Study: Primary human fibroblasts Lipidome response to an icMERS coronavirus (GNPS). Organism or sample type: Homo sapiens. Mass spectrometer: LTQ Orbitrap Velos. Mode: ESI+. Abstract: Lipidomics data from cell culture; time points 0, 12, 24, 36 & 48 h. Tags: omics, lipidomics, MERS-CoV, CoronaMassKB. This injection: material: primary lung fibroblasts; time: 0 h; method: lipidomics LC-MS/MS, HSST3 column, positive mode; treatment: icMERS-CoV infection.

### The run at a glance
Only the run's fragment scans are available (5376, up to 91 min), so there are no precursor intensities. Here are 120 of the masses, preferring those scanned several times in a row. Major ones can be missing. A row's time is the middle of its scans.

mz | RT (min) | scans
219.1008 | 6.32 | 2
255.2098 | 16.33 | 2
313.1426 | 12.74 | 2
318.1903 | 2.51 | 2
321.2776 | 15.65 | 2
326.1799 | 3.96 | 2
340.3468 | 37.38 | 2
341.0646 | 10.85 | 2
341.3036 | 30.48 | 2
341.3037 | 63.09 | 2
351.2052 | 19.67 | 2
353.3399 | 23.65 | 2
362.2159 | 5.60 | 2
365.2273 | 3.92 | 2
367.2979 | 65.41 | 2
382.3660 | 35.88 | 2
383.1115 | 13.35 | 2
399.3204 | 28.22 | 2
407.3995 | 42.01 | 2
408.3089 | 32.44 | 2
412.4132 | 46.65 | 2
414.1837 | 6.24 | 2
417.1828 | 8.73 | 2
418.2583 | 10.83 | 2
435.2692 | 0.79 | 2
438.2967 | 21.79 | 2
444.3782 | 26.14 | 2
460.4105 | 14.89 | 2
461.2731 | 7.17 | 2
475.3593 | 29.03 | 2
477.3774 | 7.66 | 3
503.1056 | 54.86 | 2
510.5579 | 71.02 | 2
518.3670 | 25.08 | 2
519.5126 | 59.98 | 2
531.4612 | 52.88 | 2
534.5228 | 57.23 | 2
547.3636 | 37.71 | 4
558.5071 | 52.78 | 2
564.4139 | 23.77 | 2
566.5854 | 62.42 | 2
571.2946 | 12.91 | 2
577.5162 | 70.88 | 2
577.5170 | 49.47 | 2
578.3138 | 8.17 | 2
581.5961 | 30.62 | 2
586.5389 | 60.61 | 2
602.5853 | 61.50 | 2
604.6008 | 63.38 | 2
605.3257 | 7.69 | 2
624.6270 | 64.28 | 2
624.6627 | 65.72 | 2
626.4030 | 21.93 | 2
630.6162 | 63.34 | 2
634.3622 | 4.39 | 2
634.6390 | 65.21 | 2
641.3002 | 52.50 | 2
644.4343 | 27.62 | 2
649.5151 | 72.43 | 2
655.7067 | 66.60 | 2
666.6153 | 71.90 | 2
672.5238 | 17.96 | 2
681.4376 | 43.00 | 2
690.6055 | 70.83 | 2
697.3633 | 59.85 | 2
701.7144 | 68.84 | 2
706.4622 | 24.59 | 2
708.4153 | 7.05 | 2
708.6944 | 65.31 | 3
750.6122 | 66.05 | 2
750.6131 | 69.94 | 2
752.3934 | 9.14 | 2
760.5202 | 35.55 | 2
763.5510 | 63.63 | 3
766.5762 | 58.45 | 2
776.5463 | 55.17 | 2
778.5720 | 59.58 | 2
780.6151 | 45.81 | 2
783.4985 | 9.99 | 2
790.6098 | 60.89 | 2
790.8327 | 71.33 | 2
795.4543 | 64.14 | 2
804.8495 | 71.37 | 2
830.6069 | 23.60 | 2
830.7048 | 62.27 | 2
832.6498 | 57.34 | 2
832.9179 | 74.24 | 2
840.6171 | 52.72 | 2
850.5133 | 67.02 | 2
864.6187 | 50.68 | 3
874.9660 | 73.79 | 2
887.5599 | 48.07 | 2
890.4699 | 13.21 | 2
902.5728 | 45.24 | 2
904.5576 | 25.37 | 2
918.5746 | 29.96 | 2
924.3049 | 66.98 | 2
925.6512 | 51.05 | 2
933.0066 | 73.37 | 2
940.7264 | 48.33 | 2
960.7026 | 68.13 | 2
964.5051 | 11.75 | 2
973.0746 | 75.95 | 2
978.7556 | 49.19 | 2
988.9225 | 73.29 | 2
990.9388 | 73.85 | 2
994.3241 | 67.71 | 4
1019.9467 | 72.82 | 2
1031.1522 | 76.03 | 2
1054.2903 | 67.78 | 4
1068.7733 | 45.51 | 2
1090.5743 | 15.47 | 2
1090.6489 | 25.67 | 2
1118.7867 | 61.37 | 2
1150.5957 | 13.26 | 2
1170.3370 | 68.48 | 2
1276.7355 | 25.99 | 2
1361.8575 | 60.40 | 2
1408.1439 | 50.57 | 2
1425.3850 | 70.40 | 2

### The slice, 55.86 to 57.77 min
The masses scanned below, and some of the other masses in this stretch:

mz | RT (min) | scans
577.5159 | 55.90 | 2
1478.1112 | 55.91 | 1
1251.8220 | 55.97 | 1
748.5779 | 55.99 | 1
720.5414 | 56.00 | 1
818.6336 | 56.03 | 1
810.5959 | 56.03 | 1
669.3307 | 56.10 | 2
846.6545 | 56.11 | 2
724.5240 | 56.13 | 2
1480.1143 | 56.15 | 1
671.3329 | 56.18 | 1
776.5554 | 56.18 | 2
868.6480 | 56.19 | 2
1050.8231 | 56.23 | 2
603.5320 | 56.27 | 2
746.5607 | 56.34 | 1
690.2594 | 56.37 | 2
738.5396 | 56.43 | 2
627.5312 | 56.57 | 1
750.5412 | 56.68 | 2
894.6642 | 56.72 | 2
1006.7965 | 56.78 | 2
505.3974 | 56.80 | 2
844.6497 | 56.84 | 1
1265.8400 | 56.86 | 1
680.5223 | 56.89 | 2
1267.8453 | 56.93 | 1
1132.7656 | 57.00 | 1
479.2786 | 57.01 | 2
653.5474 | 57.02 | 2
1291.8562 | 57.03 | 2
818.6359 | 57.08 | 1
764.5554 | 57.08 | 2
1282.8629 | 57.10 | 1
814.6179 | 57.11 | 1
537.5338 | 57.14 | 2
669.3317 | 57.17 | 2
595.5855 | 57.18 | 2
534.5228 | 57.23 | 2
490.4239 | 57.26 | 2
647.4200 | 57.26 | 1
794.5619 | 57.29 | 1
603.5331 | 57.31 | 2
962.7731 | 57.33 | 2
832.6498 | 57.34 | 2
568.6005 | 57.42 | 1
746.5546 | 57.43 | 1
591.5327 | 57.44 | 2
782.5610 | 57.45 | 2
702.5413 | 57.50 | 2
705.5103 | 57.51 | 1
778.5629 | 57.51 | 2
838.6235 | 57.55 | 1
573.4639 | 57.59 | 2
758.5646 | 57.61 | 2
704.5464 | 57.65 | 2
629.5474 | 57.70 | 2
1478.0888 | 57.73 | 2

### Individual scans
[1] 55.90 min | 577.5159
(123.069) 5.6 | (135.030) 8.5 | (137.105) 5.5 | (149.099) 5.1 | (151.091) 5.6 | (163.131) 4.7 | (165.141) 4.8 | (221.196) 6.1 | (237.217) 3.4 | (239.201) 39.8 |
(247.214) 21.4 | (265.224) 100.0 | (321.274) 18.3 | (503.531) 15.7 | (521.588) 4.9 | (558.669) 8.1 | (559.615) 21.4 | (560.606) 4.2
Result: Ion formula C37H69O4+; adduct and structure open. This scan alone may not settle the call.

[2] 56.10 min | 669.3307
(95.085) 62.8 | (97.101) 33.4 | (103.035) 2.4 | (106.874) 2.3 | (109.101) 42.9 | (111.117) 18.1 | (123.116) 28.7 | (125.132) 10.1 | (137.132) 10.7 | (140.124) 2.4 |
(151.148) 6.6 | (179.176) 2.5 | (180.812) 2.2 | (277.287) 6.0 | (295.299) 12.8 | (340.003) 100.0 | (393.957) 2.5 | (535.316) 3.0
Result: Fragments with one fitting formula: 151.148 C11H19+, 137.132 C10H17+, 125.132 C9H17+, 123.116 C9H15+, 111.117 C8H15+, 109.101 C8H13+, 97.101 C7H13+, 95.085 C7H11+.

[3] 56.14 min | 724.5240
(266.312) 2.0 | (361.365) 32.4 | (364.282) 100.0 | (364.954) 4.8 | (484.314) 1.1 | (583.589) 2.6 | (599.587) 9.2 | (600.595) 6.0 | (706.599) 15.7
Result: Best ion formula, uncertain: C43H70N3O6+. (p = 0.63).
Structure candidates for C43H69N3O6 [M+H]+, most likely first: CC(C)(C)C(CC(=O)CC1(CN2CCOCC2(C)C)CCCCC1)C(=O)N1CC2(CC1C(=O)CC(CC1CCC1)C(=O)C(N)=O)C(C)(C)C21CCC1: 13%; CC1(C)CN(CC2(CC(=O)CC(C(=O)N3CC4(CC3C(=O)CC(CC3CCC3)C(=O)C(N)=O)C(C)(C)C43CCC3)C(C)(C)C)CCCCC2)CCO1: 3%; none of these: 84%

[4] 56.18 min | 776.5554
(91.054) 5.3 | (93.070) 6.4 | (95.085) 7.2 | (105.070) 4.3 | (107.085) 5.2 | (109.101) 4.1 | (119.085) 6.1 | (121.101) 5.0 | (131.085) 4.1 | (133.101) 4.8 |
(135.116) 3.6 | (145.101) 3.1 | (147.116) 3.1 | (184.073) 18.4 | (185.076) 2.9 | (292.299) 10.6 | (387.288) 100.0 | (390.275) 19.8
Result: Ion formula C45H79NO7P+; adduct and structure open. (p = 1.00). Class: Glycerophospholipids.
Fragment ions: 390.275 = C20H41NO4P+; 387.288 = C25H39O3+; 292.299 = C20H38N+; 184.073 = C5H15NO4P+; 133.101 = C10H13+; 131.085 = C10H11+; 121.101 = C9H13+; 119.085 = C9H11+; 109.101 = C8H13+; 107.085 = C8H11+; 105.070 = C8H9+; 95.085 = C7H11+; 93.070 = C7H9+; 91.054 = C7H7+

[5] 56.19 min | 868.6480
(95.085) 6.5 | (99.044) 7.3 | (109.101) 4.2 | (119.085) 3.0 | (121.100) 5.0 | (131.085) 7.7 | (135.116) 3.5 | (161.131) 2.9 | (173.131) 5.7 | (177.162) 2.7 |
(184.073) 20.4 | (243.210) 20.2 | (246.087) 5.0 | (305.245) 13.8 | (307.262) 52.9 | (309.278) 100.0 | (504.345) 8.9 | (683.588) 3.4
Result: Fragments with one fitting formula: 131.085 C10H11+, 121.100 C9H13+, 99.044 C5H7O2+, 95.085 C7H11+.

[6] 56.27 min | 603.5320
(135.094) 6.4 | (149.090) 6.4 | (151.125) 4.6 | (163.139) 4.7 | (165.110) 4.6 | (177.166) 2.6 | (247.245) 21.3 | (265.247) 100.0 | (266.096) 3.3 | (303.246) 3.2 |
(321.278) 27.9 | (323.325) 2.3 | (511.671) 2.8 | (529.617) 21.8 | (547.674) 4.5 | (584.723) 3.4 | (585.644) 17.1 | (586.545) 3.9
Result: Ion formula C39H71O4+; adduct and structure open.

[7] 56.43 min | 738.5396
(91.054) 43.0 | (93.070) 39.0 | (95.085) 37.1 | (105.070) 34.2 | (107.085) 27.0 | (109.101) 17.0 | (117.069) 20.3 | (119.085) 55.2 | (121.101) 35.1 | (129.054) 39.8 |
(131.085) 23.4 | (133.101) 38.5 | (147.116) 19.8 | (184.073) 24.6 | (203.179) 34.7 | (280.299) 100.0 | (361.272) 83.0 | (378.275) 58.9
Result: Ion formula C42H77NO7P+; adduct and structure open. (p = 1.00). Class: Glycerophospholipids.
Fragment ions: 378.275 = C19H41NO4P+; 361.272 = C23H37O3+; 280.299 = C19H38N+; 203.179 = C15H23+; 184.073 = C5H15NO4P+; 147.116 = C11H15+; 133.101 = C10H13+; 131.085 = C10H11+; 129.054 = C6H9O3+; 121.101 = C9H13+; 119.085 = C9H11+; 117.069 = C9H9+; 109.101 = C8H13+; 107.085 = C8H11+; 105.070 = C8H9+; 95.085 = C7H11+; 93.070 = C7H9+; 91.054 = C7H7+

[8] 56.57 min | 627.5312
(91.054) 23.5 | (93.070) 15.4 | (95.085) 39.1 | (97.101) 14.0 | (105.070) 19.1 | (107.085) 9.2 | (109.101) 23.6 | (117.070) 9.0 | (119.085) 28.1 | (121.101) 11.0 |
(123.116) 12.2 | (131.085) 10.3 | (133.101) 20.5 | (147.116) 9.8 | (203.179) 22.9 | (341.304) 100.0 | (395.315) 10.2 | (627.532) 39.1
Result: Likely formula C41H72O5 ([M+H-H2O]+, ion C41H71O4+). (p = 0.95). Class: Glycerolipids.
Fragment ions: 627.532 = C41H71O4+ (precursor); 395.315 = C24H43O4+; 341.304 = C21H41O3+; 203.179 = C15H23+; 147.116 = C11H15+; 133.101 = C10H13+; 131.085 = C10H11+; 123.116 = C9H15+; 121.101 = C9H13+; 119.085 = C9H11+; 117.070 = C9H9+; 109.101 = C8H13+; 107.085 = C8H11+; 105.070 = C8H9+; 97.101 = C7H13+; 95.085 = C7H11+; 93.070 = C7H9+; 91.054 = C7H7+

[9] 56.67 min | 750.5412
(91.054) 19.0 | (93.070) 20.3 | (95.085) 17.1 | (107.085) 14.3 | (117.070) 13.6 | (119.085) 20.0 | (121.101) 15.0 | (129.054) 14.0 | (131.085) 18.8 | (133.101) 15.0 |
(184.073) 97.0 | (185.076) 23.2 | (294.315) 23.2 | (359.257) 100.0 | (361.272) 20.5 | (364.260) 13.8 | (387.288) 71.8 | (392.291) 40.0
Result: Ion formula C43H77NO7P+; adduct and structure open. (p = 1.00). Class: Glycerophospholipids.
Fragment ions: 392.291 = C20H43NO4P+; 387.288 = C25H39O3+; 364.260 = C18H39NO4P+; 361.272 = C23H37O3+; 359.257 = C23H35O3+; 294.315 = C20H40N+; 184.073 = C5H15NO4P+; 133.101 = C10H13+; 131.085 = C10H11+; 129.054 = C6H9O3+; 121.101 = C9H13+; 119.085 = C9H11+; 117.070 = C9H9+; 107.085 = C8H11+; 95.085 = C7H11+; 93.070 = C7H9+; 91.054 = C7H7+

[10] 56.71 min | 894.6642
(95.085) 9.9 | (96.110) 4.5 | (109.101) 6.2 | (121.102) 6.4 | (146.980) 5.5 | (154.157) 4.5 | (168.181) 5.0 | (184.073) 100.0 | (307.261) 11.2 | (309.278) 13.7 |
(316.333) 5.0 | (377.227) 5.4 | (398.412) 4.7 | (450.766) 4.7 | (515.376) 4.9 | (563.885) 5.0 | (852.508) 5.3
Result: Fragments with one fitting formula: 109.101 C8H13+, 95.085 C7H11+.

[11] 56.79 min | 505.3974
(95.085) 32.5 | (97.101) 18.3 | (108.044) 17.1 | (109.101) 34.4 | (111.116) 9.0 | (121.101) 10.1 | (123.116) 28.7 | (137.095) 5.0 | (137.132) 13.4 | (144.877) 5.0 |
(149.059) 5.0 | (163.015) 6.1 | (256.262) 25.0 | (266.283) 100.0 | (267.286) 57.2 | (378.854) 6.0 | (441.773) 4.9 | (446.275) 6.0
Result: Fragments with one fitting formula: 137.132 C10H17+, 123.116 C9H15+, 121.101 C9H13+, 111.116 C8H15+, 109.101 C8H13+, 108.044 C6H6NO+, 97.101 C7H13+, 95.085 C7H11+.

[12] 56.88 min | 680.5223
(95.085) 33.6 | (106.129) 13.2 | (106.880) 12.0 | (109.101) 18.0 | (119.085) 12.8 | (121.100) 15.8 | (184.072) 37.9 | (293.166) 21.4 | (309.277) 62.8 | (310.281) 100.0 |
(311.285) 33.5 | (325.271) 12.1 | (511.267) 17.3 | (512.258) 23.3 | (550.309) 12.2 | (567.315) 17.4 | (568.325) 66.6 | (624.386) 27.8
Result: Fragments with one fitting formula: 121.100 C9H13+, 119.085 C9H11+, 109.101 C8H13+, 95.085 C7H11+.

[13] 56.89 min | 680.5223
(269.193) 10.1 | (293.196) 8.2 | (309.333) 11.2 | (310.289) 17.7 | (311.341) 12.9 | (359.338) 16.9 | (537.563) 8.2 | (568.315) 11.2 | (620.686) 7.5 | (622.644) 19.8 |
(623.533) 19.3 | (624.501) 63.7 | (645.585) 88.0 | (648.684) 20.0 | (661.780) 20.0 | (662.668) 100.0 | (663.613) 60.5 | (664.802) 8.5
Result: Likely inorganic or metal-containing ion. (p = 0.65)

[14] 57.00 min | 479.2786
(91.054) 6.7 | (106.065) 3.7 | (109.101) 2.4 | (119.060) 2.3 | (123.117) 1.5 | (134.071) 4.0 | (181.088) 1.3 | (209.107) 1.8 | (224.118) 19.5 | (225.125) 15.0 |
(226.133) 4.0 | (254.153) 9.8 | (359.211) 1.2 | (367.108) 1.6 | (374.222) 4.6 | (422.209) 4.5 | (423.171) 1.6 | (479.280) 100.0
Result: Likely formula C31H34N4O ([M+H]+, ion C31H35N4O+). (p = 0.85).
Fragment ions: 479.280 = C31H35N4O+ (precursor); 422.209 = C27H26N4O+•; 374.222 = C24H28N3O+; 359.211 = C24H27N2O+; 254.153 = C17H20NO+; 226.133 = C14H16N3+; 225.125 = C14H15N3+•; 224.118 = C14H14N3+; 209.107 = C14H13N2+; 134.071 = C7H8N3+; 123.117 = C9H15+; 119.060 = C7H7N2+; 109.101 = C8H13+; 106.065 = C7H8N+; 91.054 = C7H7+

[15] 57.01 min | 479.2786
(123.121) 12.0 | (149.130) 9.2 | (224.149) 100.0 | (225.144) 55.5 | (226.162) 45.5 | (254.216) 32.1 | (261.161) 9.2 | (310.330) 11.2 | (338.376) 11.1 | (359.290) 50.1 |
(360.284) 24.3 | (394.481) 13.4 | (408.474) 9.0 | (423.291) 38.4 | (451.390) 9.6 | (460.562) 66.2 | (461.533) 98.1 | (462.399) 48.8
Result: Ion formula C31H35N4O+; adduct and structure open. This scan alone may not settle the call.

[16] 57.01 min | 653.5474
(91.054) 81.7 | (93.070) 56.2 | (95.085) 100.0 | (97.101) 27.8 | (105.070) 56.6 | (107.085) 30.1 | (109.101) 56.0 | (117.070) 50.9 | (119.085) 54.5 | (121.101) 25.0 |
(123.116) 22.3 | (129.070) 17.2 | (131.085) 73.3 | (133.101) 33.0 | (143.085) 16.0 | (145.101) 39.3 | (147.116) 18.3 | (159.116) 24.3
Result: Ion formula C43H73O4+; adduct and structure open. (p = 0.98). Class: Glycerolipids.
Fragment ions: 159.116 = C12H15+; 147.116 = C11H15+; 145.101 = C11H13+; 143.085 = C11H11+; 133.101 = C10H13+; 131.085 = C10H11+; 129.070 = C10H9+; 123.116 = C9H15+; 121.101 = C9H13+; 119.085 = C9H11+; 117.070 = C9H9+; 109.101 = C8H13+; 107.085 = C8H11+; 105.070 = C8H9+; 97.101 = C7H13+; 95.085 = C7H11+; 93.070 = C7H9+; 91.054 = C7H7+

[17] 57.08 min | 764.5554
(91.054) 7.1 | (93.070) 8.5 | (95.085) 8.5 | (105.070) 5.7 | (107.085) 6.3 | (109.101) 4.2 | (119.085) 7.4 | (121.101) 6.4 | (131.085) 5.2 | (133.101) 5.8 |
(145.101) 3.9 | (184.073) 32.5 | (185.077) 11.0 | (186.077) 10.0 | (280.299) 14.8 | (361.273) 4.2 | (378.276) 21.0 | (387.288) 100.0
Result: Ion formula C44H79NO7P+; adduct and structure open. (p = 1.00). Class: Glycerophospholipids.
Fragment ions: 387.288 = C25H39O3+; 378.276 = C19H41NO4P+; 361.273 = C23H37O3+; 280.299 = C19H38N+; 184.073 = C5H15NO4P+; 133.101 = C10H13+; 131.085 = C10H11+; 121.101 = C9H13+; 119.085 = C9H11+; 109.101 = C8H13+; 107.085 = C8H11+; 105.070 = C8H9+; 95.085 = C7H11+; 93.070 = C7H9+; 91.054 = C7H7+

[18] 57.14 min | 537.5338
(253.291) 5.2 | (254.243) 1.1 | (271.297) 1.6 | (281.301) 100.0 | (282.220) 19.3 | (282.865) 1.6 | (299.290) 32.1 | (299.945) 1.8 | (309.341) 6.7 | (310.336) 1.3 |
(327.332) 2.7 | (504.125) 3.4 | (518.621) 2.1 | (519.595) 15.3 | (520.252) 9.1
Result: Ion formula C34H69N2O2+; adduct and structure open. This scan alone may not settle the call. Some main peaks are unassigned, so the spectrum may be mixed.

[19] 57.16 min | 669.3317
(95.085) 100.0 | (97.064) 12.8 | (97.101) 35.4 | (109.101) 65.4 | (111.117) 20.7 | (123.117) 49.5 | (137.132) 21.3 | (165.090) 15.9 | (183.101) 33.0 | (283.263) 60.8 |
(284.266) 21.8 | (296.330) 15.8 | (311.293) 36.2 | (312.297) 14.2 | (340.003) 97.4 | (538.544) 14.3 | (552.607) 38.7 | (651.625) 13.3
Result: Fragments with one fitting formula: 137.132 C10H17+, 123.117 C9H15+, 111.117 C8H15+, 109.101 C8H13+, 97.101 C7H13+, 95.085 C7H11+.

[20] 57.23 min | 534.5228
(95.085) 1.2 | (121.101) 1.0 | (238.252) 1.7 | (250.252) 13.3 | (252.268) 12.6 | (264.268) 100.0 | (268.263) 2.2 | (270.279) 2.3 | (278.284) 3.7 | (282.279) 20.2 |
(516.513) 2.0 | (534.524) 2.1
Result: ceramide; Cer 18:1;O2/17:0; C35H69NO3; [M+H-H2O]+.
Fragment ions: 534.524 = C35H68NO2+ (precursor); 282.279 = C18H36NO+; 264.268 = C18H34N+; 252.268 = C17H34N+; 250.252 = C17H32N+

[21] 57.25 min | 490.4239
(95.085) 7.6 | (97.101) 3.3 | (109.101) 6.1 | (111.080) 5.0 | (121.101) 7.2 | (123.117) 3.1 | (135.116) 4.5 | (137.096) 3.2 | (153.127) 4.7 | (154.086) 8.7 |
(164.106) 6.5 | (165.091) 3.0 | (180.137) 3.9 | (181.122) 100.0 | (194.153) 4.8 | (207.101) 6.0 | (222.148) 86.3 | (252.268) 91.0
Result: Precursor ion composition C31H56NO3+; no structure assigned.
Fragment ions: 252.268 = C17H34N+; 222.148 = C13H20NO2+; 207.101 = C12H15O3+; 194.153 = C12H20NO+; 181.122 = C11H17O2+; 164.106 = C10H14NO+; 154.086 = C8H12NO2+; 153.127 = C10H17O+; 135.116 = C10H15+; 121.101 = C9H13+; 111.080 = C7H11O+; 109.101 = C8H13+; 95.085 = C7H11+

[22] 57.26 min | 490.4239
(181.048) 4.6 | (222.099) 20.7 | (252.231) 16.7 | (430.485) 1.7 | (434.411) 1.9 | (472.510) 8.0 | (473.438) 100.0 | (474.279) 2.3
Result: Best ion formula, uncertain: C31H56NO3+. Some main peaks are unassigned, so the spectrum may be mixed.

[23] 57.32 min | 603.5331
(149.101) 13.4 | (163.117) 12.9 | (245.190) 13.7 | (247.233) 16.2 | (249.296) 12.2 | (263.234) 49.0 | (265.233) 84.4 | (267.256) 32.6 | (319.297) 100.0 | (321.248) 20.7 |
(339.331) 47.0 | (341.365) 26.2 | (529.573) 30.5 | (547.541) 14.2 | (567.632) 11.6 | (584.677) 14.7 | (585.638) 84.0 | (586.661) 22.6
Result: Best ion formula, uncertain: C39H71O4+.

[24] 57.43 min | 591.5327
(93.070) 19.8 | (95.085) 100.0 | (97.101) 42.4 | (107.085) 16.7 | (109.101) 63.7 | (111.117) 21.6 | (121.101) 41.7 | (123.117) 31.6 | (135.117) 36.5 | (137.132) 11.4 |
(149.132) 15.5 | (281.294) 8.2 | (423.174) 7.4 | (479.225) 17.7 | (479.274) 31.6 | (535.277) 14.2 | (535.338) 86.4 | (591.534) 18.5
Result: Likely formula C38H72O5 ([M+H-H2O]+, ion C38H71O4+). (p = 0.73).
Fragment ions: 591.534 = C38H71O4+ (precursor); 149.132 = C11H17+; 137.132 = C10H17+; 135.117 = C10H15+; 123.117 = C9H15+; 121.101 = C9H13+; 111.117 = C8H15+; 109.101 = C8H13+; 107.085 = C8H11+; 97.101 = C7H13+; 95.085 = C7H11+; 93.070 = C7H9+

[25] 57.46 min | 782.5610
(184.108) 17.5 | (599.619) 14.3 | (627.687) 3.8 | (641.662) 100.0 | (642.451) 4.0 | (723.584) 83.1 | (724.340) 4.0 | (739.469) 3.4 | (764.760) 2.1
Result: Ion formula C42H82NNaO8P+; adduct and structure open. This scan alone may not settle the call.

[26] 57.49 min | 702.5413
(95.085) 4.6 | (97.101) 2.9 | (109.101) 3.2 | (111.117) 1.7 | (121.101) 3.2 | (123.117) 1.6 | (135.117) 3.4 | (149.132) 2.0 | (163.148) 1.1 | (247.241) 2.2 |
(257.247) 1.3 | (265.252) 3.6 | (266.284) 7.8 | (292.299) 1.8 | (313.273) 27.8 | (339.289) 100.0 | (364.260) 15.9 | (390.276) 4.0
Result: Likely formula C39H76NO7P ([M+H]+, ion C39H77NO7P+). (p = 0.98). Class: Glycerophospholipids.
Fragment ions: 390.276 = C20H41NO4P+; 364.260 = C18H39NO4P+; 339.289 = C21H39O3+; 313.273 = C19H37O3+; 266.284 = C18H36N+; 95.085 = C7H11+

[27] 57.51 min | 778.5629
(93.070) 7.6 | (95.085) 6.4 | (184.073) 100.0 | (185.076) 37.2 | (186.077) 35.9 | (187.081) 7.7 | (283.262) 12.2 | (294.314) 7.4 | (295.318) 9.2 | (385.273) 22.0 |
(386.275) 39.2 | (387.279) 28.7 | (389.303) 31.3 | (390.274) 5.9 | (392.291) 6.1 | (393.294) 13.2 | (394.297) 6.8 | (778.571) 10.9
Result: Fragments with one fitting formula: 95.085 C7H11+, 93.070 C7H9+.

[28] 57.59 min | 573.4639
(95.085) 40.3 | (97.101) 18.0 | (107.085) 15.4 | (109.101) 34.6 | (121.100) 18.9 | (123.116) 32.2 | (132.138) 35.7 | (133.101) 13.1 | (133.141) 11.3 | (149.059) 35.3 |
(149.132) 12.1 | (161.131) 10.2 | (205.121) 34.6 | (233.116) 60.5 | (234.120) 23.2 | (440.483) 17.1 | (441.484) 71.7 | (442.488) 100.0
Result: Fragments with one fitting formula: 149.132 C11H17+, 133.101 C10H13+, 132.138 C7H18NO+, 123.116 C9H15+, 121.100 C9H13+, 109.101 C8H13+, 107.085 C8H11+, 97.101 C7H13+, 95.085 C7H11+.

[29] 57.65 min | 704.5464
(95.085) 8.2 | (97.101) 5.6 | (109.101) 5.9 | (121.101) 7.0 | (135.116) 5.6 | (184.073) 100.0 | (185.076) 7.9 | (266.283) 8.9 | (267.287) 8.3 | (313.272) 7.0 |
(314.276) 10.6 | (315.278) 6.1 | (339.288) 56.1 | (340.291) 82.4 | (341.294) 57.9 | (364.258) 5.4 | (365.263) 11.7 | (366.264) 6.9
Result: Fragments with one fitting formula: 135.116 C10H15+, 121.101 C9H13+, 109.101 C8H13+, 97.101 C7H13+, 95.085 C7H11+.

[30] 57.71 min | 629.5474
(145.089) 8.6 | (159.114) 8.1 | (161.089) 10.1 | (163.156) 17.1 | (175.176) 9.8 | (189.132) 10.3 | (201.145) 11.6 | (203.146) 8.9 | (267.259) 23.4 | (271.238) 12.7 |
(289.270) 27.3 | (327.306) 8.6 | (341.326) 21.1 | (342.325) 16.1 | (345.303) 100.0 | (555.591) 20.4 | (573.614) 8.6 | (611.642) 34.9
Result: Best ion formula, uncertain: C41H73O4+.

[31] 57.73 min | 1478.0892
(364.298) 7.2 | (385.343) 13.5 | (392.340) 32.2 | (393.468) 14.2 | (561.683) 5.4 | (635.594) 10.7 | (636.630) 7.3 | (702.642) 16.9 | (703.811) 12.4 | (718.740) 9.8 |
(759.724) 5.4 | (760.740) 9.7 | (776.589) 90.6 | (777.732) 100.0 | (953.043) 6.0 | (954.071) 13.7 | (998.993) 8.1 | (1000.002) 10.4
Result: Best ion formula, uncertain: C82H156N2NaO14P2+. Another ion of the same compound would help confirm this. Some main peaks are unassigned, so the spectrum may be mixed.

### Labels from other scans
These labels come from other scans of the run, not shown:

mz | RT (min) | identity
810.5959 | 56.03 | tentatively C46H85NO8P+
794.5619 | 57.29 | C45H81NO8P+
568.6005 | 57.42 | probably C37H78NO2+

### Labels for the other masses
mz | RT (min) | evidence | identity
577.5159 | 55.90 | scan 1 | probably C37H69O4+
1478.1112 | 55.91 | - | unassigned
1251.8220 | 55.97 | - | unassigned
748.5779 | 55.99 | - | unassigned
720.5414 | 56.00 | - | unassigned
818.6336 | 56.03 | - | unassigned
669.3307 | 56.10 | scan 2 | unassigned
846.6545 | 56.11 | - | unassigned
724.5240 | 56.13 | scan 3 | tentatively C43H70N3O6+
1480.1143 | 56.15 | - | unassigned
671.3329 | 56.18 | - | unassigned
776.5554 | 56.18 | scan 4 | C45H79NO7P+
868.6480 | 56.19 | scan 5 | unassigned
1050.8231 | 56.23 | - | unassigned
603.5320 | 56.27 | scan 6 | probably C39H71O4+
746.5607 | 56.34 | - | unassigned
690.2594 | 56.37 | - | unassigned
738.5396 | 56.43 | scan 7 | C42H77NO7P+
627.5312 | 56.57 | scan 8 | probably C41H72O5 [M+H-H2O]+
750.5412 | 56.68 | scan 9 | C43H77NO7P+
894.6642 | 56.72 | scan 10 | unassigned
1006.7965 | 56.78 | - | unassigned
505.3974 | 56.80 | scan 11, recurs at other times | unassigned (perhaps background, or a peak's tail)
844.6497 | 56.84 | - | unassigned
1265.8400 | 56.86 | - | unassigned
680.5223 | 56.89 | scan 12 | unassigned
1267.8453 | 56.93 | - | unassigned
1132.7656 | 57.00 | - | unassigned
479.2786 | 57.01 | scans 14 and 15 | probably C31H34N4O [M+H]+
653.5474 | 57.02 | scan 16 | C43H73O4+
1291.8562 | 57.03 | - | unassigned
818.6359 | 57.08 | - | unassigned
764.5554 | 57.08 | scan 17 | C44H79NO7P+
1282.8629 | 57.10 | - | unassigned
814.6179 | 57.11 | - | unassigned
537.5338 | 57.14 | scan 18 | probably C34H69N2O2+ (the spectrum may be mixed)
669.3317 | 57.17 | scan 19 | unassigned
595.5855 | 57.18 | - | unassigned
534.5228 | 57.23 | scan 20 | Cer 18:1;O2/17:0, C35H69NO3 [M+H-H2O]+
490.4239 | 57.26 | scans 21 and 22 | C31H56NO3+
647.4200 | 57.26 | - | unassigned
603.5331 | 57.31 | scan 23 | tentatively C39H71O4+
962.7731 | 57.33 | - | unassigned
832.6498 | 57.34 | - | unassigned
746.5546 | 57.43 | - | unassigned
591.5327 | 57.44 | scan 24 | probably C38H72O5 [M+H-H2O]+
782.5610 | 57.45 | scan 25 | probably C42H82NNaO8P+
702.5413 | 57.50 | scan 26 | probably C39H76NO7P [M+H]+
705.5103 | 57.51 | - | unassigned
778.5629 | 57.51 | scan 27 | unassigned
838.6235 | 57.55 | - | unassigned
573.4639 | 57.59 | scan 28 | unassigned
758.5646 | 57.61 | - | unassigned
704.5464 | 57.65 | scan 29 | unassigned
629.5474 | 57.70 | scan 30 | tentatively C41H73O4+
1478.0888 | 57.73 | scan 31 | tentatively C82H156N2NaO14P2+ (the spectrum may be mixed)